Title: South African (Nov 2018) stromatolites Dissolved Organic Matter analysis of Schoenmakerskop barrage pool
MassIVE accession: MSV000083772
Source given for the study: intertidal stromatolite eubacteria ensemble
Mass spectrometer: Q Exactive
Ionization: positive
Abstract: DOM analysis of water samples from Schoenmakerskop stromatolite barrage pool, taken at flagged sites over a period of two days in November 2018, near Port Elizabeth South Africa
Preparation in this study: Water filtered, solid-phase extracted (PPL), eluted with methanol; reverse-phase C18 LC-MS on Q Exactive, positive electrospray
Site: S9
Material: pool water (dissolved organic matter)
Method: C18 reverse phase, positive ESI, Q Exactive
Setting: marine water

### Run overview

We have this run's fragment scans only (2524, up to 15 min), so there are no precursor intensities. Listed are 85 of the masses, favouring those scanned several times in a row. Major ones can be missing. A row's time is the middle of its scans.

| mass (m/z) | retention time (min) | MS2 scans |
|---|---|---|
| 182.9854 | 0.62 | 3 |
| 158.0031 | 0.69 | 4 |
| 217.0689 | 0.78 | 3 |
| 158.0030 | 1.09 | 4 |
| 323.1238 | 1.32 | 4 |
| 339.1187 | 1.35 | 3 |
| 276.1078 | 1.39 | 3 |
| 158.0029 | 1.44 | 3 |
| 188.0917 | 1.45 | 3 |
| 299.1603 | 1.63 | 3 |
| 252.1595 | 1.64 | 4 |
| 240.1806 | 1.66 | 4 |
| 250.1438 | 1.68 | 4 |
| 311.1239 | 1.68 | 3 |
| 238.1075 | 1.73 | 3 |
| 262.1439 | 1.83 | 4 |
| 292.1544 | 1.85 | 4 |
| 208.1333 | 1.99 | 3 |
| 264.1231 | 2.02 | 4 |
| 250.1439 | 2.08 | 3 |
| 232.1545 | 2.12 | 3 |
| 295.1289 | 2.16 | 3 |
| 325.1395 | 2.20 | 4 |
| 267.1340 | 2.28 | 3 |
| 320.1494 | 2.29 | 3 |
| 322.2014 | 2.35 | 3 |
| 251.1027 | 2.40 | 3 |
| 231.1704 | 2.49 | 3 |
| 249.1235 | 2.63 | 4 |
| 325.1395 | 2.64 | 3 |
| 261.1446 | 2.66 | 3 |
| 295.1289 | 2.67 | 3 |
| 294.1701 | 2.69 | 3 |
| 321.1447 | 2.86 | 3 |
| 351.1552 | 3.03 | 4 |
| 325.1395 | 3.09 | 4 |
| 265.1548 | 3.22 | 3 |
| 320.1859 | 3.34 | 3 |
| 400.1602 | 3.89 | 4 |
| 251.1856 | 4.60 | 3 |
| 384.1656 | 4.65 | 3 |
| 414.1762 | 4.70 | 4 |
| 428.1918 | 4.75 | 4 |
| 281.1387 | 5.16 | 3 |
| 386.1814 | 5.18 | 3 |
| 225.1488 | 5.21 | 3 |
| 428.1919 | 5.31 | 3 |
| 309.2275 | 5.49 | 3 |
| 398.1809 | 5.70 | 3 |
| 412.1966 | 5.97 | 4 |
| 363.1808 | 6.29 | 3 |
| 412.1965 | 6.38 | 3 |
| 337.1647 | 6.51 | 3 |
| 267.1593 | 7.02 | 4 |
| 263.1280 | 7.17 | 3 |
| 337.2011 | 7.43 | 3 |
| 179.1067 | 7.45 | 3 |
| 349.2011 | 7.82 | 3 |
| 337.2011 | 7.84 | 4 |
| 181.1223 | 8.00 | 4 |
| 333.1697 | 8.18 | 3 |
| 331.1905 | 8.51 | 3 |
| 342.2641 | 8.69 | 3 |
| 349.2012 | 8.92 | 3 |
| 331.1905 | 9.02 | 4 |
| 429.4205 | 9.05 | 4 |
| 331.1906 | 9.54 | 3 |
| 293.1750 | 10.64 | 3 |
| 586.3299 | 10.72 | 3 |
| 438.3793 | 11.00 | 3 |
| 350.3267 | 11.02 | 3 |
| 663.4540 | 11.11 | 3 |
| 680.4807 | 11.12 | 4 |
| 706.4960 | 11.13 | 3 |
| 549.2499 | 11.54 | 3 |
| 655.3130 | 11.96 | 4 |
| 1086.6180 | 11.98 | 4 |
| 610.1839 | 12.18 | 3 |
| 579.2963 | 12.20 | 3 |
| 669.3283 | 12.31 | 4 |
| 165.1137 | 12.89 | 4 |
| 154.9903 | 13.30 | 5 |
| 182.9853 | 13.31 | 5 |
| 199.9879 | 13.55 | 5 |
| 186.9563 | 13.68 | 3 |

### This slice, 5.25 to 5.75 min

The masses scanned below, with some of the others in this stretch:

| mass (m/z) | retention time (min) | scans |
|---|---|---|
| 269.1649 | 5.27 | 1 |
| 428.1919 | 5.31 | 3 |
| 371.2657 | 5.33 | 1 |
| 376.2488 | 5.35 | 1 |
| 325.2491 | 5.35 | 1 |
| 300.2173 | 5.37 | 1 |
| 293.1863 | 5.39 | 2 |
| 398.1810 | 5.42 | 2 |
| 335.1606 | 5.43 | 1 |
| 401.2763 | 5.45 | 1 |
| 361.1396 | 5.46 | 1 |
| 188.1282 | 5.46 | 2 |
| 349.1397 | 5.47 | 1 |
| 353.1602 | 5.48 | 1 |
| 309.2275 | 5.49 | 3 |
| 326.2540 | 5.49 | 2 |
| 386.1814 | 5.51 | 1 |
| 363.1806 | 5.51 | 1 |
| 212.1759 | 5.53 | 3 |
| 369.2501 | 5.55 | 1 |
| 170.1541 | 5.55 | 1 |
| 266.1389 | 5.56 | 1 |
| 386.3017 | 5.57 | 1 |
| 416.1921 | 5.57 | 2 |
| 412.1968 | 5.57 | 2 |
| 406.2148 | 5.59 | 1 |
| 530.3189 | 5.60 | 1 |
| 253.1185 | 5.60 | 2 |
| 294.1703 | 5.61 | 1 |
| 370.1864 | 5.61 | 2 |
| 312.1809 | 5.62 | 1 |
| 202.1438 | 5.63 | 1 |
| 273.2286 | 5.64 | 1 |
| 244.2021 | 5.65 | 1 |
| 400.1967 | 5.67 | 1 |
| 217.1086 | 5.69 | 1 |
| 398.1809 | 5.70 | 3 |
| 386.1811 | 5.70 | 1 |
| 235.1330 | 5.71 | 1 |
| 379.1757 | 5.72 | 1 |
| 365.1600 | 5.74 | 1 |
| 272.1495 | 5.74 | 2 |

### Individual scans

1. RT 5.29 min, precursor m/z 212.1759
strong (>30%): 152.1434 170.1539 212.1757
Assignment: C11H22N3O+; most likely C11H21N3O as [M+H]+. No structure assigned. Estimated probability 0.82.
Fragment ions: 152.1434 C10H18N+ loss of CH4N2O; 170.1539 C10H20NO+ loss of CH2N2; 212.1757 precursor

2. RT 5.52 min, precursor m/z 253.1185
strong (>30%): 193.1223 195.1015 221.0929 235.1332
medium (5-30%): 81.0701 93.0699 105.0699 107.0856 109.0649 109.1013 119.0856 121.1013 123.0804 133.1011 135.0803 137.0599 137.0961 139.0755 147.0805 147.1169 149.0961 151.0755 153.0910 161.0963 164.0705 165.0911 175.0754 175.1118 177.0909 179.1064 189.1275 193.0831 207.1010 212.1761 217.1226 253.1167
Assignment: C12H17N2O4+; most likely C12H16N2O4 as [M+H]+. No structure assigned. This scan alone may not settle the call. Estimated probability 0.92.
Fragment ions: 81.0701 C6H9+; 93.0699 C7H9+; 105.0699 C8H9+; 107.0856 C8H11+; 109.0649 C7H9O+; 109.1013 C8H13+; 119.0856 C9H11+; 121.1013 C9H13+; 123.0804 C8H11O+; 133.1011 C10H13+; 135.0803 C9H11O+; 137.0599 C8H9O2+; 137.0961 C9H13O+; 139.0755 C8H11O2+; 147.0805 C10H11O+; 147.1169 C11H15+; 149.0961 C10H13O+; 151.0755 C9H11O2+; 153.0910 C9H13O2+; 161.0963 C11H13O+ loss of CH4N2O3; 164.0705 C9H10NO2+ loss of C3H7NO2; 165.0911 C10H13O2+ loss of C2H4N2O2; 175.0754 C11H11O2+ loss of CH6N2O2; 177.0909 C11H13O2+ loss of CH4N2O2; 179.1064 C11H15O2+ loss of CH2N2O2; 195.1015 C11H15O3+ loss of CH2N2O; 221.0929 C11H13N2O3+ loss of CH4O; 253.1167 precursor

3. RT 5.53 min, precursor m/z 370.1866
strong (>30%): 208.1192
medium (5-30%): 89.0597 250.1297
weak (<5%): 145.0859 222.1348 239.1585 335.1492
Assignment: Tentative composition C18H28NO7+.

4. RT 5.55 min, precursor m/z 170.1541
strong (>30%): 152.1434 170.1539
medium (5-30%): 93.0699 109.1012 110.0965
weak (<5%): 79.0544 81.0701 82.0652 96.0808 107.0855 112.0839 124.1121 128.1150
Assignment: The ion is C10H20NO+. Estimated probability 0.98.
Fragment ions: 93.0699 C7H9+; 109.1012 C8H13+ loss of C2H7NO; 110.0965 C7H12N+ loss of C3H8O; 124.1121 C8H14N+ loss of C2H6O; 152.1434 C10H18N+ loss of H2O; 170.1539 precursor

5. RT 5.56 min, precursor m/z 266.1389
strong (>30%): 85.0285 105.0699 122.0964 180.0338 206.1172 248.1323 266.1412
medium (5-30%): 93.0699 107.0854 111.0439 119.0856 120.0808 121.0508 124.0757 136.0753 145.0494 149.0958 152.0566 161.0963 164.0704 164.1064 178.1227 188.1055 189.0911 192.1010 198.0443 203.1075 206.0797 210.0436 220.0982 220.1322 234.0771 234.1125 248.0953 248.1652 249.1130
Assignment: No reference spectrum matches. Tentative formulas, best first: C14H20NO4+, score 0.82. The first would be C14H19NO4 as [M+H]+. Assuming C14H20NO4+: fragment formulas: 249.1130 C14H17O4+, 234.1125 C13H16NO3+, 220.1322 C13H18NO2+, 206.1172 C12H16NO2+, 203.1075 C13H15O2+, 192.1010 C11H14NO2+, 189.0911 C12H13O2+, 178.1227 C11H16NO+, 164.1064 C10H14NO+, 164.0704 C9H10NO2+, 161.0963 C11H13O+, 149.0958 C10H13O+, 145.0494 C6H9O4+, 136.0753 C8H10NO+, 124.0757 C7H10NO+, 122.0964 C8H12N+, 120.0808 C8H10N+, 119.0856 C9H11+, 111.0439 C6H7O2+, 107.0854 C8H11+, 105.0699 C8H9+, 93.0699 C7H9+, 85.0285 C4H5O2+. Mass differences fit NH3 to 249.1130, CH4O to 234.1125, CH2O2 to 220.1322, C2H4O2 to 206.1172.

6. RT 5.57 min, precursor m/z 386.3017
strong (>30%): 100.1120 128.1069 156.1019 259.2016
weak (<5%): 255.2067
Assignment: C20H40N3O4+; most likely C20H39N3O4 as [M+H]+. No structure assigned. Estimated probability 0.99.
Fragment ions: 100.1120 C6H14N+; 128.1069 C7H14NO+; 156.1019 C8H14NO2+; 259.2016 C13H27N2O3+

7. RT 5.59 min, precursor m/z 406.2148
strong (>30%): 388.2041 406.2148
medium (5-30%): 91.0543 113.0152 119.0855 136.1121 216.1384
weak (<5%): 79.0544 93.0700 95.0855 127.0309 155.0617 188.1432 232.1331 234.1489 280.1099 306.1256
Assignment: C23H33ClNO3+; most likely C23H32ClNO3 as [M+H]+. No structure assigned. Estimated probability 0.91.
Fragment ions: 91.0543 C7H7+; 93.0700 C7H9+; 95.0855 C7H11+; 113.0152 C6H6Cl+; 119.0855 C9H11+; 127.0309 C7H8Cl+; 136.1121 C9H14N+; 188.1432 C13H18N+; 216.1384 C14H18NO+; 234.1489 C14H20NO2+; 306.1256 C17H21ClNO2+; 388.2041 C23H31ClNO2+ loss of H2O; 406.2148 precursor
Candidates for C23H32ClNO3 [M+H]+, with the chance of each: halichlorine, CC1C=CC(O)C=C(Cl)CCOC(=O)C2=CCC3CCCC4(CCCC14)N3C2: 0.19; other: 0.81

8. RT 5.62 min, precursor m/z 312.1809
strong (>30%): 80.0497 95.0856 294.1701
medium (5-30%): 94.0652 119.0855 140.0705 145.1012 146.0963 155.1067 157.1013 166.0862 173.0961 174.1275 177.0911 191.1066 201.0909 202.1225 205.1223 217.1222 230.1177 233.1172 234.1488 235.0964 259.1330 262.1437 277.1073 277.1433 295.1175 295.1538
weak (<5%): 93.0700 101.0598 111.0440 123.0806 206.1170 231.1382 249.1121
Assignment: Precursor ion composition C16H26NO5+; no structure assigned.
Fragment ions: 80.0497 C5H6N+; 93.0700 C7H9+; 94.0652 C6H8N+; 95.0856 C7H11+; 119.0855 C9H11+; 140.0705 C7H10NO2+; 145.1012 C11H13+; 146.0963 C10H12N+; 155.1067 C9H15O2+; 157.1013 C12H13+; 166.0862 C9H12NO2+; 174.1275 C12H16N+; 177.0911 C11H13O2+; 191.1066 C12H15O2+; 201.0909 C13H13O2+; 202.1225 C13H16NO+; 205.1223 C13H17O2+; 206.1170 C12H16NO2+; 217.1222 C14H17O2+; 230.1177 C14H16NO2+; 231.1382 C15H19O2+; 233.1172 C14H17O3+; 234.1488 C14H20NO2+ loss of C2H6O3; 235.0964 C13H15O4+; 259.1330 C16H19O3+ loss of 2 H2O + NH3; 262.1437 C15H20NO3+; 277.1433 C16H21O4+ loss of H2O + NH3; 294.1701 C16H24NO4+ loss of H2O; 295.1538 C16H23O5+ loss of NH3

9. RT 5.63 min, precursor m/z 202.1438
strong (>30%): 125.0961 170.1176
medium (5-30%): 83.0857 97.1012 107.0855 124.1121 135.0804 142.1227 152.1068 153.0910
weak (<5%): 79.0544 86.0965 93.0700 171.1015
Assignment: The ion is C10H20NO3+. Estimated probability 1.00. Class: Fatty Acyls.
Fragment ions: 79.0544 C6H7+; 83.0857 C6H11+; 93.0700 C7H9+; 97.1012 C7H13+; 107.0855 C8H11+; 124.1121 C8H14N+ loss of C2H6O3; 125.0961 C8H13O+ loss of C2H7NO2; 135.0804 C9H11O+; 142.1227 C8H16NO+ loss of C2H4O2; 152.1068 C9H14NO+; 153.0910 C9H13O2+; 170.1176 C9H16NO2+ loss of CH4O

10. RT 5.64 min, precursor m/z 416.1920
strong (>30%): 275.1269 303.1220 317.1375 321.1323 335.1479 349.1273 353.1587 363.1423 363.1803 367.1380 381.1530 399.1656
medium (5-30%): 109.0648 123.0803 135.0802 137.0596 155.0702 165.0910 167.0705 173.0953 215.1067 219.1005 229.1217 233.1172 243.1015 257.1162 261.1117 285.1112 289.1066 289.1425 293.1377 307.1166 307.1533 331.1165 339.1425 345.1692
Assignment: C19H30NO9+; most likely C19H26O9 as [M+NH4]+. No structure assigned. Estimated probability 0.94.
Fragment ions: 109.0648 C7H9O+; 123.0803 C8H11O+; 135.0802 C9H11O+; 137.0596 C8H9O2+; 155.0702 C8H11O3+; 165.0910 C10H13O2+; 167.0705 C9H11O3+; 173.0953 C12H13O+; 215.1067 C14H15O2+; 233.1172 C14H17O3+; 257.1162 C16H17O3+; 275.1269 C16H19O4+; 285.1112 C17H17O4+; 289.1066 C16H17O5+; 289.1425 C17H21O4+; 293.1377 C16H21O5+; 303.1220 C17H19O5+; 307.1166 C16H19O6+; 307.1533 C17H23O5+; 317.1375 C18H21O5+; 321.1323 C17H21O6+; 335.1479 C18H23O6+; 349.1273 C18H21O7+; 353.1587 C18H25O7+ loss of CH5NO2; 367.1380 C18H23O8+; 399.1656 C19H27O9+ loss of NH3

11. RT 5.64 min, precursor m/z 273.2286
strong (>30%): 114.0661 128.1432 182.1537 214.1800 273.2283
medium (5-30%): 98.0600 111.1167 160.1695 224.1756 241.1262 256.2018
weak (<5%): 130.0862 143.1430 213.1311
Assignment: C13H29N4O2+; most likely C13H28N4O2 as [M+H]+. No structure assigned. Estimated probability 0.78.
Fragment ions: 98.0600 C5H8NO+; 111.1167 C8H15+; 114.0661 C4H8N3O+; 128.1432 C8H18N+; 160.1695 C9H22NO+; 182.1537 C11H20NO+ loss of C2H9N3O; 214.1800 C12H24NO2+ loss of CH5N3; 224.1756 C12H22N3O+; 256.2018 C13H26N3O2+ loss of NH3; 273.2283 precursor

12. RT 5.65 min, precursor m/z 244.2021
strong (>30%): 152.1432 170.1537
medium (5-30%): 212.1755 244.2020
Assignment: The ion is C12H26N3O2+. Estimated probability 0.98.
Fragment ions: 152.1432 C10H18N+ loss of C2H8N2O2; 170.1537 C10H20NO+ loss of C2H6N2O; 212.1755 C11H22N3O+ loss of CH4O; 244.2020 precursor

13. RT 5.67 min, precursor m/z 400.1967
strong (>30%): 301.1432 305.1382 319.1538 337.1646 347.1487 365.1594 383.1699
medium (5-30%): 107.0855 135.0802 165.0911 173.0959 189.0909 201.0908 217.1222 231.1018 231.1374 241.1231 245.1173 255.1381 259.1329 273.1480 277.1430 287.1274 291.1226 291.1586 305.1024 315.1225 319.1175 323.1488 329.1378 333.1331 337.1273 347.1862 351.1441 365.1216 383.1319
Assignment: C19H30NO8+; most likely C19H26O8 as [M+NH4]+. No structure assigned. Estimated probability 0.95.
Fragment ions: 107.0855 C8H11+; 135.0802 C9H11O+; 165.0911 C10H13O2+; 173.0959 C12H13O+; 189.0909 C12H13O2+; 201.0908 C13H13O2+; 217.1222 C14H17O2+; 231.1374 C15H19O2+; 241.1231 C16H17O2+; 255.1381 C17H19O2+; 259.1329 C16H19O3+; 273.1480 C17H21O3+; 277.1430 C16H21O4+; 287.1274 C17H19O4+; 291.1226 C16H19O5+; 291.1586 C17H23O4+; 301.1432 C18H21O4+; 305.1024 C16H17O6+; 305.1382 C17H21O5+; 315.1225 C18H19O5+; 319.1175 C17H19O6+; 319.1538 C18H23O5+; 323.1488 C17H23O6+ loss of C2H7NO2; 329.1378 C19H21O5+; 333.1331 C18H21O6+; 337.1273 C17H21O7+; 337.1646 C18H25O6+ loss of CH5NO2; 347.1487 C19H23O6+ loss of 2 H2O + NH3; 351.1441 C18H23O7+; 365.1594 C19H25O7+ loss of H2O + NH3; 383.1699 C19H27O8+ loss of NH3

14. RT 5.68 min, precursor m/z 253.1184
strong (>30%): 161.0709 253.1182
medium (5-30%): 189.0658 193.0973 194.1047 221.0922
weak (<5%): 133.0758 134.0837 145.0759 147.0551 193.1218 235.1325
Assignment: C12H17N2O4+; most likely C12H16N2O4 as [M+H]+. No structure assigned. Estimated probability 0.99.
Fragment ions: 133.0758 C8H9N2+; 147.0551 C8H7N2O+; 161.0709 C9H9N2O+ loss of C3H8O3; 189.0658 C10H9N2O2+; 193.0973 C10H13N2O2+ loss of C2H4O2; 194.1047 C10H14N2O2+•; 221.0922 C11H13N2O3+ loss of CH4O; 253.1182 precursor
Candidates for C12H16N2O4 [M+H]+, with the chance of each: methyl 3-[5-(3-methoxy-3-oxopropyl)pyrazin-2-yl]propanoate, COC(=O)CCc1cnc(CCC(=O)OC)cn1: 0.11; other: 0.89

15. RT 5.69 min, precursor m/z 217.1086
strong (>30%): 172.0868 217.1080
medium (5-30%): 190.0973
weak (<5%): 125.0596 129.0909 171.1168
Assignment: C11H13N4O+; most likely C11H12N4O as [M+H]+. No structure assigned. Estimated probability 0.92.
Fragment ions: 172.0868 C10H10N3+ loss of CH3NO; 190.0973 C10H12N3O+ loss of HCN; 217.1080 precursor

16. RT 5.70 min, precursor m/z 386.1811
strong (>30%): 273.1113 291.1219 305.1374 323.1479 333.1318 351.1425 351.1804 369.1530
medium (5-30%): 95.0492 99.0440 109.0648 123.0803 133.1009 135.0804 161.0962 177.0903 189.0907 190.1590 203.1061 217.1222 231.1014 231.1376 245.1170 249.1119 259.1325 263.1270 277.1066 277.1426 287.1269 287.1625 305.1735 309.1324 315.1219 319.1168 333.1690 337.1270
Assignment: The ion is C18H28NO8+. Estimated probability 1.00.
Fragment ions: 95.0492 C6H7O+; 99.0440 C5H7O2+; 109.0648 C7H9O+; 123.0803 C8H11O+; 133.1009 C10H13+; 135.0804 C9H11O+; 161.0962 C11H13O+; 177.0903 C11H13O2+; 189.0907 C12H13O2+; 190.1590 C13H20N+; 203.1061 C13H15O2+; 217.1222 C14H17O2+; 231.1376 C15H19O2+; 245.1170 C15H17O3+; 249.1119 C14H17O4+; 259.1325 C16H19O3+; 263.1270 C15H19O4+; 273.1113 C16H17O4+; 277.1066 C15H17O5+; 277.1426 C16H21O4+; 287.1269 C17H19O4+; 291.1219 C16H19O5+; 305.1374 C17H21O5+; 309.1324 C16H21O6+ loss of C2H7NO2; 315.1219 C18H19O5+; 319.1168 C17H19O6+; 323.1479 C17H23O6+ loss of CH5NO2

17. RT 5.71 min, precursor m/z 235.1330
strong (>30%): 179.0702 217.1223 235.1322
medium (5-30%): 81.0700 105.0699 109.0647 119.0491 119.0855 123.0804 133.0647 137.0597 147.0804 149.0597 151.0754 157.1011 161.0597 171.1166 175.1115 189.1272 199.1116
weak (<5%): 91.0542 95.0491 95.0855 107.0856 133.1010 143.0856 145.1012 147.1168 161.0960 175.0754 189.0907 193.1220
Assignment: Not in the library, but it fragments like Alloalantolactone (C=C1C(=O)OC2CC3(C)CCCC(C)=C3CC12) offset by +1.9793 = +O -CH2. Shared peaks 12, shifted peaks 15. That gives C14H18O3 ([M+H]+). Treat the relationship as a lead only.
Fragment ions: 81.0700 C6H9+; 91.0542 C7H7+; 95.0491 C6H7O+; 95.0855 C7H11+; 105.0699 C8H9+; 107.0856 C8H11+; 109.0647 C7H9O+; 119.0491 C8H7O+; 119.0855 C9H11+; 123.0804 C8H11O+; 133.0647 C9H9O+; 133.1010 C10H13+; 137.0597 C8H9O2+ loss of C6H10O; 143.0856 C11H11+ loss of C3H8O3; 145.1012 C11H13+ loss of C3H6O3; 147.0804 C10H11O+ loss of C4H8O2; 147.1168 C11H15+ loss of C3H4O3; 151.0754 C9H11O2+ loss of C5H8O; 157.1011 C12H13+ loss of C2H6O3; 161.0597 C10H9O2+ loss of C4H10O; 161.0960 C11H13O+ loss of C3H6O2; 175.0754 C11H11O2+ loss of C3H8O; 179.0702 C10H11O3+ loss of C4H8; 189.0907 C12H13O2+ loss of C2H6O; 189.1272 C13H17O+ loss of CH2O2; 199.1116 C14H15O+ loss of 2 H2O; 217.1223 C14H17O2+ loss of H2O; 235.1322 precursor

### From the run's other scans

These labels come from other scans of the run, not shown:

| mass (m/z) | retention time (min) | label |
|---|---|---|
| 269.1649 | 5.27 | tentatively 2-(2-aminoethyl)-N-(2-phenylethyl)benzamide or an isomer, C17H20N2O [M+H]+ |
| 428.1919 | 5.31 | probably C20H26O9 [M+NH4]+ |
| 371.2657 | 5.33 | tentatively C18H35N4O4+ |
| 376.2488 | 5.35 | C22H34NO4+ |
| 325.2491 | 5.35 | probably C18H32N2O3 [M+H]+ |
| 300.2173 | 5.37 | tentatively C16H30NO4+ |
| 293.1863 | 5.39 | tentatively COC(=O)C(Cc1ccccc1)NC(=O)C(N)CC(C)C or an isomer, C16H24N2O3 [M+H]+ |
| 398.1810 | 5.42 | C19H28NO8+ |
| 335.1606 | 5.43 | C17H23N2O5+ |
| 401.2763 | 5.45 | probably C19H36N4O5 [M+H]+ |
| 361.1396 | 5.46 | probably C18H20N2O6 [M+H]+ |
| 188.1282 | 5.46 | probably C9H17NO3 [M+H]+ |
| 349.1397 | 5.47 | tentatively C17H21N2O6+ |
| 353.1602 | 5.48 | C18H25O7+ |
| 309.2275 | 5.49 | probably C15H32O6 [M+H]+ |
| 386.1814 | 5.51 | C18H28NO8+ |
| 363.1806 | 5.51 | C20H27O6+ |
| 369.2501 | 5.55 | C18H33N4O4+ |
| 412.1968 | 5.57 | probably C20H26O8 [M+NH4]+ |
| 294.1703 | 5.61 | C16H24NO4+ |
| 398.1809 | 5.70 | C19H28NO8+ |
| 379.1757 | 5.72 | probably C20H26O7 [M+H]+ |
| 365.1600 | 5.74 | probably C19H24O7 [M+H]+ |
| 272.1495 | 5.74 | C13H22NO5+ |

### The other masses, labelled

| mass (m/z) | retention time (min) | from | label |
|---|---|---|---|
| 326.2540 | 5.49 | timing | probably [M+NH4]+ of the molecule that gives 309.2275 (C15H32O6) |
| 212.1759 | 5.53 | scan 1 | probably C11H21N3O [M+H]+ |
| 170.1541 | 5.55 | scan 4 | C10H20NO+ |
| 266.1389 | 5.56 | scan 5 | unknown |
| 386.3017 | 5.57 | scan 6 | probably C20H39N3O4 [M+H]+ |
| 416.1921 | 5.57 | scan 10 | probably C19H26O9 [M+NH4]+ |
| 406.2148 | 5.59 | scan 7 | probably C23H32ClNO3 [M+H]+ |
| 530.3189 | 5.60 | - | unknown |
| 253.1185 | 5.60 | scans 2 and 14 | probably C12H16N2O4 [M+H]+ |
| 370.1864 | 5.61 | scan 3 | tentatively C18H28NO7+ |
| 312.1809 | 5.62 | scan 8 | C16H26NO5+ |
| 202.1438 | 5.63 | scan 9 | C10H20NO3+ |
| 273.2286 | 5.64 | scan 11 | probably C13H28N4O2 [M+H]+ |
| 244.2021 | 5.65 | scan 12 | C12H26N3O2+ |
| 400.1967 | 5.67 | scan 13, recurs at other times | probably C19H26O8 [M+NH4]+ (perhaps background, or a peak's tail) |
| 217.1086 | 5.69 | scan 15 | probably C11H12N4O [M+H]+ |
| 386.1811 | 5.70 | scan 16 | C18H28NO8+ |
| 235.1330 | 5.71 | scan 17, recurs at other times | probably C14H18O3 [M+H]+ (perhaps background, or a peak's tail) |

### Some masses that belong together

- At 5.49 min, 2 masses probably come from one molecule, C15H32O6: 309.2275 [M+H]+ and 326.2540 [M+NH4]+.